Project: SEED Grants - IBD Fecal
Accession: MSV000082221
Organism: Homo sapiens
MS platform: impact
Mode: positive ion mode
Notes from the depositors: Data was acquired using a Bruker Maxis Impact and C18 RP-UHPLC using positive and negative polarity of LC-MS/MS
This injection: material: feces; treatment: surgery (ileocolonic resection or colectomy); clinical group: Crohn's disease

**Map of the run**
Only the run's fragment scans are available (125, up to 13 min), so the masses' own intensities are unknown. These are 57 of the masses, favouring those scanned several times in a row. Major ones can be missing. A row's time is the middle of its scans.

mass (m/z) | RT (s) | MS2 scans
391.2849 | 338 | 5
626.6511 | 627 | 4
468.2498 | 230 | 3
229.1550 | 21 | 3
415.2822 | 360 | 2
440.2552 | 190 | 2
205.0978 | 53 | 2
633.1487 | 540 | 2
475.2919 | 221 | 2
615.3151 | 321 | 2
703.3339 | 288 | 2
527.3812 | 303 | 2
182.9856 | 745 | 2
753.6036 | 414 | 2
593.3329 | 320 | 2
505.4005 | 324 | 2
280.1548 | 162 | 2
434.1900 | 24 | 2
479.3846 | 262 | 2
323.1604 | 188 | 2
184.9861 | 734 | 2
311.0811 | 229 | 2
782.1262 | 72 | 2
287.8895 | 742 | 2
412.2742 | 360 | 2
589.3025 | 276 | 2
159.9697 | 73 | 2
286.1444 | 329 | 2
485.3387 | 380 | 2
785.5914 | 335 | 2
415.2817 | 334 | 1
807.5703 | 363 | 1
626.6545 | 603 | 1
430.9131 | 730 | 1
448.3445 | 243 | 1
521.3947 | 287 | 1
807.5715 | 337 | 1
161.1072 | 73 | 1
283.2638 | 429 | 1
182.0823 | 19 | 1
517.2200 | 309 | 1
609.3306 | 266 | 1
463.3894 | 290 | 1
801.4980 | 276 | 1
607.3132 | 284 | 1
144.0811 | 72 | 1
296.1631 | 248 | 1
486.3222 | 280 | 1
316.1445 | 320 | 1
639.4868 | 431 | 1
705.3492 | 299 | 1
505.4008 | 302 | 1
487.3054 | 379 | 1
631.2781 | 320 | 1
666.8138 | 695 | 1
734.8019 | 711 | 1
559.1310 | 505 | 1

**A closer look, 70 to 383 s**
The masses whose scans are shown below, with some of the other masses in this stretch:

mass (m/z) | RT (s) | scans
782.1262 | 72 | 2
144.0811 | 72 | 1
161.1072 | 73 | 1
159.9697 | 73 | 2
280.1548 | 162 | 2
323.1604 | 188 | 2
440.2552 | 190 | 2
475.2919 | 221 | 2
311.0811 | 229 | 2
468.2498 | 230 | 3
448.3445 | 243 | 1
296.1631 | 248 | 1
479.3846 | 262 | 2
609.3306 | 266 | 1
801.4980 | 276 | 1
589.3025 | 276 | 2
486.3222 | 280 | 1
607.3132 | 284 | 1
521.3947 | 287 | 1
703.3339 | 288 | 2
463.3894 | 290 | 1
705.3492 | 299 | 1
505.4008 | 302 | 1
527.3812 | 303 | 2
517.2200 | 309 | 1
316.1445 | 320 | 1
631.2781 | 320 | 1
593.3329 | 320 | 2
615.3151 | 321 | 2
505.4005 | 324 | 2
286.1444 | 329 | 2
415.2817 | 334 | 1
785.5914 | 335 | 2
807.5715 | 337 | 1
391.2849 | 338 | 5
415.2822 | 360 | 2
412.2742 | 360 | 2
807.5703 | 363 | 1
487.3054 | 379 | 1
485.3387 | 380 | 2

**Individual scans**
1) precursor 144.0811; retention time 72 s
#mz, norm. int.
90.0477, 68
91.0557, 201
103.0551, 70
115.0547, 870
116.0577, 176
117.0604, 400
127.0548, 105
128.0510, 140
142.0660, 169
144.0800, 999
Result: The ion is C10H10N+.

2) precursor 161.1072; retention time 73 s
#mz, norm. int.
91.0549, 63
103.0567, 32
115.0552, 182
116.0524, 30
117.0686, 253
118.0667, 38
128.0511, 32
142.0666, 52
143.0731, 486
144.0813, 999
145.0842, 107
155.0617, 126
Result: [M+H]+ of C10H12N2, probably Tryptamine, NCCc1c[nH]c2ccccc12. Likely class: Indoles and derivatives.
Possible structures for C10H12N2 [M+H]+ (probability): 83% Tryptamine, NCCc1c[nH]c2ccccc12; 17% not listed
Peak formulas, by exact mass: 144.0813: C10H10N+ (NH3 lost); 143.0731: C10H9N+•; 115.0552: C9H7+ (CH6N2 lost); 91.0549: C7H7+ (C3H6N2 lost)

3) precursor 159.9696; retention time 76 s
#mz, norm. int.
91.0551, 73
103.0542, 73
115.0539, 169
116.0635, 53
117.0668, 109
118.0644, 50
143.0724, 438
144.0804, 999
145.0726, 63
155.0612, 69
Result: No confident formula. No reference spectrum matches.

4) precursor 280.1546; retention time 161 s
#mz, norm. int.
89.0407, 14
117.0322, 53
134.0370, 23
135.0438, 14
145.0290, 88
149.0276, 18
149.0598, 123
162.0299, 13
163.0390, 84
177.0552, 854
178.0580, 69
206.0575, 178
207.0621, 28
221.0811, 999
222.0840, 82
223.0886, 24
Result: [M]+ of C15H22NO4, probably Feruloylcholine, COc1cc(C=CC(=O)OCC[N+](C)(C)C)ccc1O. Likely class: Cinnamic acids and derivatives.
Possible structures for C15H22NO4 [M]+ (probability): 76% Feruloylcholine, COc1cc(C=CC(=O)OCC[N+](C)(C)C)ccc1O; 5% COc1ccc(C=CC(=O)OCC[N+](C)(C)C)cc1O; 19% not listed
Peak formulas, by exact mass: 221.0811: C12H13O4+ (*CCOC(=O)C=Cc1ccc(O)c(OC)c1); 206.0575: C11H10O4+•; 177.0552: C10H9O3+ feruloyl acylium; 163.0390: C9H7O3+ caffeoyl acylium; 149.0598: C9H9O2+ (*C=Cc1ccc(O)c(OC)c1); 145.0290: C9H5O2+

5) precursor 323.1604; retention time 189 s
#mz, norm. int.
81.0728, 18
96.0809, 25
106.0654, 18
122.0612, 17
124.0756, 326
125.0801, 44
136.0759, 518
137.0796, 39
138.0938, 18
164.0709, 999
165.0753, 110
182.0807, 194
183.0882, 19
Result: Ion formula probably C16H23N2O5+.
Peak formulas, by exact mass: 182.0807: C9H12NO3+; 164.0709: C9H10NO2+; 136.0759: C8H10NO+; 124.0756: C7H10NO+

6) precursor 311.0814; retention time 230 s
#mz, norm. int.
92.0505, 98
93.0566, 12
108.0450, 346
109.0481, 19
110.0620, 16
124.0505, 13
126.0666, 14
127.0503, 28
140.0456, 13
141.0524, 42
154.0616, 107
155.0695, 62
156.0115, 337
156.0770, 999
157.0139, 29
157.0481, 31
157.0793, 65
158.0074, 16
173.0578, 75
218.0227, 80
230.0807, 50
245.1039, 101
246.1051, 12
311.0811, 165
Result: [M+H]+ of C12H14N4O4S, probably Sulfadimethoxine, COc1cc(NS(=O)(=O)c2ccc(N)cc2)nc(OC)n1. Likely class: Benzene and substituted derivatives.
Possible structures for C12H14N4O4S [M+H]+ (probability): 79% Sulfadimethoxine, COc1cc(NS(=O)(=O)c2ccc(N)cc2)nc(OC)n1; 9% sulphamoprine, COc1cc(OC)nc(NS(=O)(=O)c2ccc(N)cc2)n1; 5% Sulfadoxine, COc1ncnc(NS(=O)(=O)c2ccc(N)cc2)c1OC; 7% not listed
Peak formulas, by exact mass: 311.0811: precursor; 245.1039: C12H13N4O2+ (H2O2S lost); 218.0227: C6H8N3O4S+ (*S(=O)(=O)Nc1cc(OC)nc(OC)n1); 156.0770: C6H10N3O2+ (*Nc1cc(OC)nc(OC)n1); 156.0115: C6H6NO2S+ (*S(=O)(=O)c1ccc(N)cc1); 154.0616: C6H8N3O2+ (*Nc1cc(OC)nc(OC)n1); 108.0450: C6H6NO+; 92.0505: C6H6N+ (*c1ccc(N)cc1)

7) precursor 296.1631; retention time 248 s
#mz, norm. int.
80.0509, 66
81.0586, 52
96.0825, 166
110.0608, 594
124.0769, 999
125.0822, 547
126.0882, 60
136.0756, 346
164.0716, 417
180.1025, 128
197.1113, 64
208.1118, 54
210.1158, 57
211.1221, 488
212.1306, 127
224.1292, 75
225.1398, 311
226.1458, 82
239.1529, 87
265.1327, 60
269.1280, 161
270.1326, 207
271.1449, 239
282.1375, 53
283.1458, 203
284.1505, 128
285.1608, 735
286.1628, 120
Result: Fragments with one fitting formula: 125.0822 C5H9N4+, 110.0608 C6H8NO+. No confident formula. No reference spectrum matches.

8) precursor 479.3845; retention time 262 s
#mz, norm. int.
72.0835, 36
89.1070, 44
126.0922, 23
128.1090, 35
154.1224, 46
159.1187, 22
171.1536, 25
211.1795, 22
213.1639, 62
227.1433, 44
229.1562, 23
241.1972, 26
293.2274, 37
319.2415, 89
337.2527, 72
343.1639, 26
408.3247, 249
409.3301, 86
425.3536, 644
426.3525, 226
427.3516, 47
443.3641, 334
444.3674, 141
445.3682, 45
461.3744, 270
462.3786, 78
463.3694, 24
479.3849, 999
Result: C28H50N2O4, [M+H]+: Putrescine-CA or an isomer (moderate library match). C(CN)CCNC(=O)CCC(C)C1CCC2C3C(O)CC4CC(O)CCC4(C)C3CC(O)C12C.
Peak formulas, by exact mass: 479.3849: precursor; 461.3744: C28H49N2O3+ (H2O lost); 443.3641: C28H47N2O2+ (2 H2O lost); 425.3536: C28H45N2O+ (3 H2O lost); 408.3247: C25H44O4+•; 229.1562: C11H21N2O3+; 227.1433: C16H19O+; 213.1639: C16H21+; 154.1224: C9H16NO+; 126.0922: C7H12NO+; 89.1070: C4H13N2+

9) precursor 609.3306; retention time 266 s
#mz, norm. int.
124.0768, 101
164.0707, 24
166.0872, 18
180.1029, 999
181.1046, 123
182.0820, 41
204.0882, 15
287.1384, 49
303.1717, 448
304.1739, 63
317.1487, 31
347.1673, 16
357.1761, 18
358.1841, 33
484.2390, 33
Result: Likely formula C33H44N4O7 ([M+H]+, ion C33H45N4O7+). Likely class: Tetrapyrroles and derivatives.
Peak formulas, by exact mass: 303.1717: C17H23N2O3+; 287.1384: C16H19N2O3+; 182.0820: C9H12NO3+; 180.1029: C10H14NO2+; 124.0768: C7H10NO+

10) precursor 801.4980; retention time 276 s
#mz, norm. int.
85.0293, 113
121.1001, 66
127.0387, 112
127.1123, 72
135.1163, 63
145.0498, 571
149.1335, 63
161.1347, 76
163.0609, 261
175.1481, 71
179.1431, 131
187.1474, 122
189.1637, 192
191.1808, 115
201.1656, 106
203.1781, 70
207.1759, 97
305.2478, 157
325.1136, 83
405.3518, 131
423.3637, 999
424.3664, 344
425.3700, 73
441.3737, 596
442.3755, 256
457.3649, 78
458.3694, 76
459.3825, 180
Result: Likely formula C42H72O14 ([M+H]+, ion C42H73O14+). Likely class: Steroids and steroid derivatives.
Possible structures for C42H72O14 [M+H]+ (probability): 22% Mogroside II-A, CC(CCC(OC1OC(CO)C(O)C(O)C1OC1OC(CO)C(O)C(O)C1O)C(C)(C)O)C1CCC2(C)C3CC=C4C(CCC(O)C4(C)C)C3(C)C(O)CC12C; 11% Mogroside IIA1, CC(CCC(OC1OC(COC2OC(CO)C(O)C(O)C2O)C(O)C(O)C1O)C(C)(C)O)C1CCC2(C)C3CC=C4C(CCC(O)C4(C)C)C3(C)C(O)CC12C; 10% CC(CCC(OC1OC(CO)C(O)C(OC2OC(CO)C(O)C(O)C2O)C1O)C(C)(C)O)C1CCC2(C)C3CC=C4C(CCC(O)C4(C)C)C3(C)C(O)CC12C; 57% not listed
Peak formulas, by exact mass: 459.3825: C30H51O3+; 441.3737: C30H49O2+; 423.3637: C30H47O+; 405.3518: C30H45+; 325.1136: C12H21O10+; 305.2478: C20H33O2+; 207.1759: C14H23O+; 191.1808: C14H23+; 189.1637: C14H21+; 179.1431: C12H19O+; 175.1481: C13H19+; 163.0609: C6H11O5+; 149.1335: C11H17+; 145.0498: C6H9O4+; 135.1163: C10H15+; 127.1123: C8H15O+; 127.0387: C6H7O3+; 85.0293: C4H5O2+

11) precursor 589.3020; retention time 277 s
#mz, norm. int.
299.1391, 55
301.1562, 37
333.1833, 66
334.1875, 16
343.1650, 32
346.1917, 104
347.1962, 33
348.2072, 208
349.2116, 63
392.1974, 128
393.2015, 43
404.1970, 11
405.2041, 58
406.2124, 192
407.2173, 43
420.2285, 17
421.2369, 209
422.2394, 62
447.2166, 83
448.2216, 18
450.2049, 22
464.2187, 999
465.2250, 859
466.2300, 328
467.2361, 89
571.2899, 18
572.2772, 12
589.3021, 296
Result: Likely formula C33H40N4O6 ([M+H]+, ion C33H41N4O6+). Likely class: Tetrapyrroles and derivatives.
Possible structures for C33H40N4O6 [M+H]+ (probability): 13% CC=C1C(=CC2=NC(=Cc3[nH]c(CC4NC(=O)C(CC)=C4C)c(C)c3CCC(=O)O)C(CCC(=O)O)=C2C)NC(=O)C1C (in silico); 87% not listed
Peak formulas, by exact mass: 589.3021: precursor; 465.2250: C26H31N3O5+•; 464.2187: C26H30N3O5+; 447.2166: C28H31O5+; 406.2124: C24H28N3O3+; 405.2041: C21H29N2O6+; 392.1974: C23H26N3O3+; 348.2072: C22H26N3O+; 346.1917: C22H24N3O+; 333.1833: C18H25N2O4+; 299.1391: C17H19N2O3+

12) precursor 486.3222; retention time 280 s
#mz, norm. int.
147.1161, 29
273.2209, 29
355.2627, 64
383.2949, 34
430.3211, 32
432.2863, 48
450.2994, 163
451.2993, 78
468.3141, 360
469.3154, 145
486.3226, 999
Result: The ion is C29H44NO5+. This scan alone may not settle the call.
Peak formulas, by exact mass: 486.3226: precursor; 468.3141: C29H42NO4+ (H2O lost); 450.2994: C29H40NO3+ (2 H2O lost); 432.2863: C26H40O5+•; 383.2949: C26H39O2+; 355.2627: C24H35O2+; 273.2209: C19H29O+

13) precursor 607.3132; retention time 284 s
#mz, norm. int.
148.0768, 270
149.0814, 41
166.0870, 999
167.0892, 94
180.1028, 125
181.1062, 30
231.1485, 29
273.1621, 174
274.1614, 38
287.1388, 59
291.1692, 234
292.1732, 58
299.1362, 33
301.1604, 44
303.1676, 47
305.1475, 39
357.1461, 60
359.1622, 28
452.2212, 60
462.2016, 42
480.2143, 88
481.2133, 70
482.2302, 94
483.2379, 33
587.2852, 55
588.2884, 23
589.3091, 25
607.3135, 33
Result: Likely formula C33H42N4O7 ([M+H]+, ion C33H43N4O7+). Likely class: Tetrapyrroles and derivatives.
Peak formulas, by exact mass: 607.3135: precursor; 482.2302: C26H32N3O6+; 481.2133: C30H29N2O4+; 480.2143: C26H30N3O6+; 462.2016: C26H28N3O5+; 357.1461: C19H21N2O5+; 303.1676: C12H23N4O5+; 301.1604: C22H21O+; 287.1388: C16H19N2O3+; 180.1028: C10H14NO2+; 166.0870: C9H12NO2+; 148.0768: C9H10NO+

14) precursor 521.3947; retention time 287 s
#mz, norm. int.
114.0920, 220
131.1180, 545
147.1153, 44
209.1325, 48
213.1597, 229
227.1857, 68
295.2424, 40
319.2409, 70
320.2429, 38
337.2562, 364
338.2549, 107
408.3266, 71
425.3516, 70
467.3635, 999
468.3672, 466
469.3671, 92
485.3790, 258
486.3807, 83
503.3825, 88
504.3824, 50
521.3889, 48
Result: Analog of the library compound (CC(CCC(=O)OC1CCNCC1)C1CCC2C3C(O)CC4CC(O)CCC4(C)C3CC(O)C12C); mass difference +29.0265, +CH3N. Likely C30H52N2O5, observed as [M+H]+. The scaffold is a hypothesis.
Peak formulas, by exact mass: 467.3635: C30H47N2O2+ (3 H2O lost); 213.1597: C11H21N2O2+; 209.1325: C16H17+; 131.1180: C6H15N2O+; 114.0920: C6H12NO+

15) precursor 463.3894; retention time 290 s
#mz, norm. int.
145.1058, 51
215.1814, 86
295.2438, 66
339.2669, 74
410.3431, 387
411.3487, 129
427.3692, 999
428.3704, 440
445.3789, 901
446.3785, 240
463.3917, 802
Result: Likely formula C28H50N2O3 ([M+H]+, ion C28H51N2O3+). Likely class: Steroids and steroid derivatives.
Peak formulas, by exact mass: 463.3917: precursor; 445.3789: C28H49N2O2+ (H2O lost); 427.3692: C28H47N2O+ (2 H2O lost); 410.3431: C28H44NO+ (2 H2O + NH3 lost); 339.2669: C19H35N2O3+

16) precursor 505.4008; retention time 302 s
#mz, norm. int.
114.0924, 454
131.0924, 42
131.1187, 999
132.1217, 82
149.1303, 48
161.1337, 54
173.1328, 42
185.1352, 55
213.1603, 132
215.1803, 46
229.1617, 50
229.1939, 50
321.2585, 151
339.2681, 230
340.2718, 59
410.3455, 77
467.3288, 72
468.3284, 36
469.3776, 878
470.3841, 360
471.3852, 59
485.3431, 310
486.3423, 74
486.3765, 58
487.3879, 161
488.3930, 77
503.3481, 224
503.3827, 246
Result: Fragments with one fitting formula: 161.1337 C12H17+, 131.1187 C6H15N2O+, 114.0924 C6H12NO+. No confident formula. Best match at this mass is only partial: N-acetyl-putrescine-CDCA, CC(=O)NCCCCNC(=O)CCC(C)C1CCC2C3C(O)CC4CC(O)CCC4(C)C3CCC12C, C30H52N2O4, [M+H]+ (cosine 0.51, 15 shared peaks).

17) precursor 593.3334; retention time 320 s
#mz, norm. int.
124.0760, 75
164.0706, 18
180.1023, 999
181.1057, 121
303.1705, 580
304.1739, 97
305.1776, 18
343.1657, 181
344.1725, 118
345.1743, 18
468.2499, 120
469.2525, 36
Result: [M+H]+ of C33H44N4O6; best candidate, uncertain: Urobilinogen, CCC1=C(C)C(Cc2[nH]c(Cc3[nH]c(CC4NC(=O)C(C)=C4CC)c(C)c3CCC(=O)O)c(CCC(=O)O)c2C)NC1=O. Likely class: Tetrapyrroles and derivatives.
Possible structures for C33H44N4O6 [M+H]+ (probability): 69% Urobilinogen, CCC1=C(C)C(Cc2[nH]c(Cc3[nH]c(CC4NC(=O)C(C)=C4CC)c(C)c3CCC(=O)O)c(CCC(=O)O)c2C)NC1=O; 6% CCC1=C(C)C(Cc2[nH]c(Cc3[nH]c(CC4NC(=O)C(CC)=C4C)c(C)c3CCC(=O)O)c(CCC(=O)O)c2C)NC1=O; 25% not listed
Peak formulas, by exact mass: 468.2499: C26H34N3O5+; 344.1725: C19H24N2O4+•; 343.1657: C19H23N2O4+; 303.1705: C17H23N2O3+; 180.1023: C10H14NO2+; 124.0760: C7H10NO+

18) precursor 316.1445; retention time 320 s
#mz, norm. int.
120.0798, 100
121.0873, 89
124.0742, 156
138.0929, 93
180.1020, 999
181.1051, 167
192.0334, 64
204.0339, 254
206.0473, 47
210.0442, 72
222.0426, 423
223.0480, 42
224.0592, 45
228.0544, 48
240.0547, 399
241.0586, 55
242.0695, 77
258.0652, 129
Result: Probably not a sample metabolite as such: calcium adduct ion, CaC13H26NO5+.

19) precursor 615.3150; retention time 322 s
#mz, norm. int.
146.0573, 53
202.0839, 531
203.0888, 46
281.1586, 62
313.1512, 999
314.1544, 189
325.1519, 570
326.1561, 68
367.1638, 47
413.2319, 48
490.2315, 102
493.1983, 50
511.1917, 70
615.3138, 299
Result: Appears at about the same time as scan 17, and together they fit one molecule, C33H44N4O6, as [M+H]+ there and [M+Na]+ here. [M+Na]+ of C33H44N4O6, probably Urobilinogen, CCC1=C(C)C(Cc2[nH]c(Cc3[nH]c(CC4NC(=O)C(C)=C4CC)c(C)c3CCC(=O)O)c(CCC(=O)O)c2C)NC1=O. Likely class: Tetrapyrroles and derivatives.
Possible structures for C33H44N4O6 [M+Na]+ (probability): 72% Urobilinogen, CCC1=C(C)C(Cc2[nH]c(Cc3[nH]c(CC4NC(=O)C(C)=C4CC)c(C)c3CCC(=O)O)c(CCC(=O)O)c2C)NC1=O; 8% CCC1=C(C)C(Cc2[nH]c(Cc3[nH]c(CC4NC(=O)C(CC)=C4C)c(C)c3CCC(=O)O)c(CCC(=O)O)c2C)NC1=O; 20% not listed
Peak formulas, by exact mass: 615.3138: precursor; 490.2315: C26H33N3NaO5+; 313.1512: C13H21N4O5+; 281.1586: C11H22N4NaO3+; 202.0839: C10H13NNaO2+

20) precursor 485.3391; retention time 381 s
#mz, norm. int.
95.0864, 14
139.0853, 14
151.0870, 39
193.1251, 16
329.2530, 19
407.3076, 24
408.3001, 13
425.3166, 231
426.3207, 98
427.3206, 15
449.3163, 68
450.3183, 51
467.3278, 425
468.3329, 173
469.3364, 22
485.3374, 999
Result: Likely formula C29H44N2O4 ([M+H]+, ion C29H45N2O4+). Likely class: Steroids and steroid derivatives.
Possible structures for C29H44N2O4 [M+H]+ (probability): 7% CC(CCC(=O)Nc1ncccc1O)C1CCC2C3CCC4CC(O)CCC4(C)C3CC(O)C12C (in silico); 5% CC(CCC(=O)Nc1ncccc1O)C1CCC2C3C(O)CC4CC(O)CCC4(C)C3CCC12C (in silico); 3% CC(CCC(=O)Nc1ncccc1O)C1CCC2C3CC(O)C4CC(O)CCC4(C)C3CCC12C (in silico); 85% not listed
Peak formulas, by exact mass: 485.3374: precursor; 467.3278: C29H43N2O3+ (H2O lost); 449.3163: C29H41N2O2+ (2 H2O lost); 425.3166: C27H41N2O2+ (C2H4O2 lost); 407.3076: C27H39N2O+ (C2H6O3 lost); 151.0870: C8H11N2O+

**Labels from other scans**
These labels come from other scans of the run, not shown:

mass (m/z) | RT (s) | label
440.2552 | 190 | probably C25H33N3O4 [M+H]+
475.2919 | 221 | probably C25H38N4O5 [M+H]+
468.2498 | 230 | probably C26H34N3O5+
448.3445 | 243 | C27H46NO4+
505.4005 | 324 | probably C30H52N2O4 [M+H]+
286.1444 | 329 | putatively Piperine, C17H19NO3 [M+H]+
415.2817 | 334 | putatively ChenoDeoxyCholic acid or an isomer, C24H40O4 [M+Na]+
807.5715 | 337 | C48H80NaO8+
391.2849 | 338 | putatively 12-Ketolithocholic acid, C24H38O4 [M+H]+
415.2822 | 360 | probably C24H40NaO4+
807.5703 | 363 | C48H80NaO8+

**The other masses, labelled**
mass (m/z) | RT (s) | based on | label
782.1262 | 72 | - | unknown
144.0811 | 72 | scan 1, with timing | probably [M+H-NH3]+ of the molecule that gives 161.1072 (likely Tryptamine)
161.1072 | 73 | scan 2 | likely Tryptamine, C10H12N2 [M+H]+
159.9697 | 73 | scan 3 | unknown
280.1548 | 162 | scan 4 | likely Feruloylcholine, C15H22NO4 [M]+
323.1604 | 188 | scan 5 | tentatively C16H23N2O5+
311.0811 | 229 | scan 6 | likely Sulfadimethoxine, C12H14N4O4S [M+H]+, often an added standard
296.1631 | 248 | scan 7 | unknown
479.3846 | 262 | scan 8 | tentatively Putrescine-CA or an isomer, C28H50N2O4 [M+H]+
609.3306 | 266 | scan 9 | probably C33H44N4O7 [M+H]+
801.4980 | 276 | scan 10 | probably C42H72O14 [M+H]+
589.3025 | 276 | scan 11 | probably C33H40N4O6 [M+H]+
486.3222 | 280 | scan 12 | probably C29H44NO5+
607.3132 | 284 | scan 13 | probably C33H42N4O7 [M+H]+
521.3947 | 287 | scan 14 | probably C30H52N2O5 [M+H]+
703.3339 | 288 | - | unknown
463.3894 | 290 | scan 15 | probably C28H50N2O3 [M+H]+
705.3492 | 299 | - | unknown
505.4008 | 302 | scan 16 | unknown
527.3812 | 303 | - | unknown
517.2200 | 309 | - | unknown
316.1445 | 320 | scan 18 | probably a calcium adduct ion
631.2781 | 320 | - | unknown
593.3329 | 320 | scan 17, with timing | probably [M+H]+ of the molecule that gives 615.3151 (likely Urobilinogen)
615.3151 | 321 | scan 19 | likely Urobilinogen, C33H44N4O6 [M+Na]+
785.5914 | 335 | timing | probably [2M+H]+ of the molecule that gives 415.2817 (putatively ChenoDeoxyCholic acid or an isomer)
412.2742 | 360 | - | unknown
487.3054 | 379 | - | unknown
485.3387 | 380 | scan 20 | probably C29H44N2O4 [M+H]+

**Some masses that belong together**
- At 73 s, 2 masses probably come from one molecule, likely Tryptamine (C10H12N2): 161.1072 [M+H]+ and 144.0811 [M+H-NH3]+.
- At 321 s, 2 masses probably come from one molecule, likely Urobilinogen (C33H44N4O6): 615.3151 [M+Na]+ and 593.3329 [M+H]+.
- At 334 s, 2 masses probably come from one molecule, putatively ChenoDeoxyCholic acid or an isomer (C24H40O4): 415.2817 [M+Na]+ and 785.5914 [2M+H]+.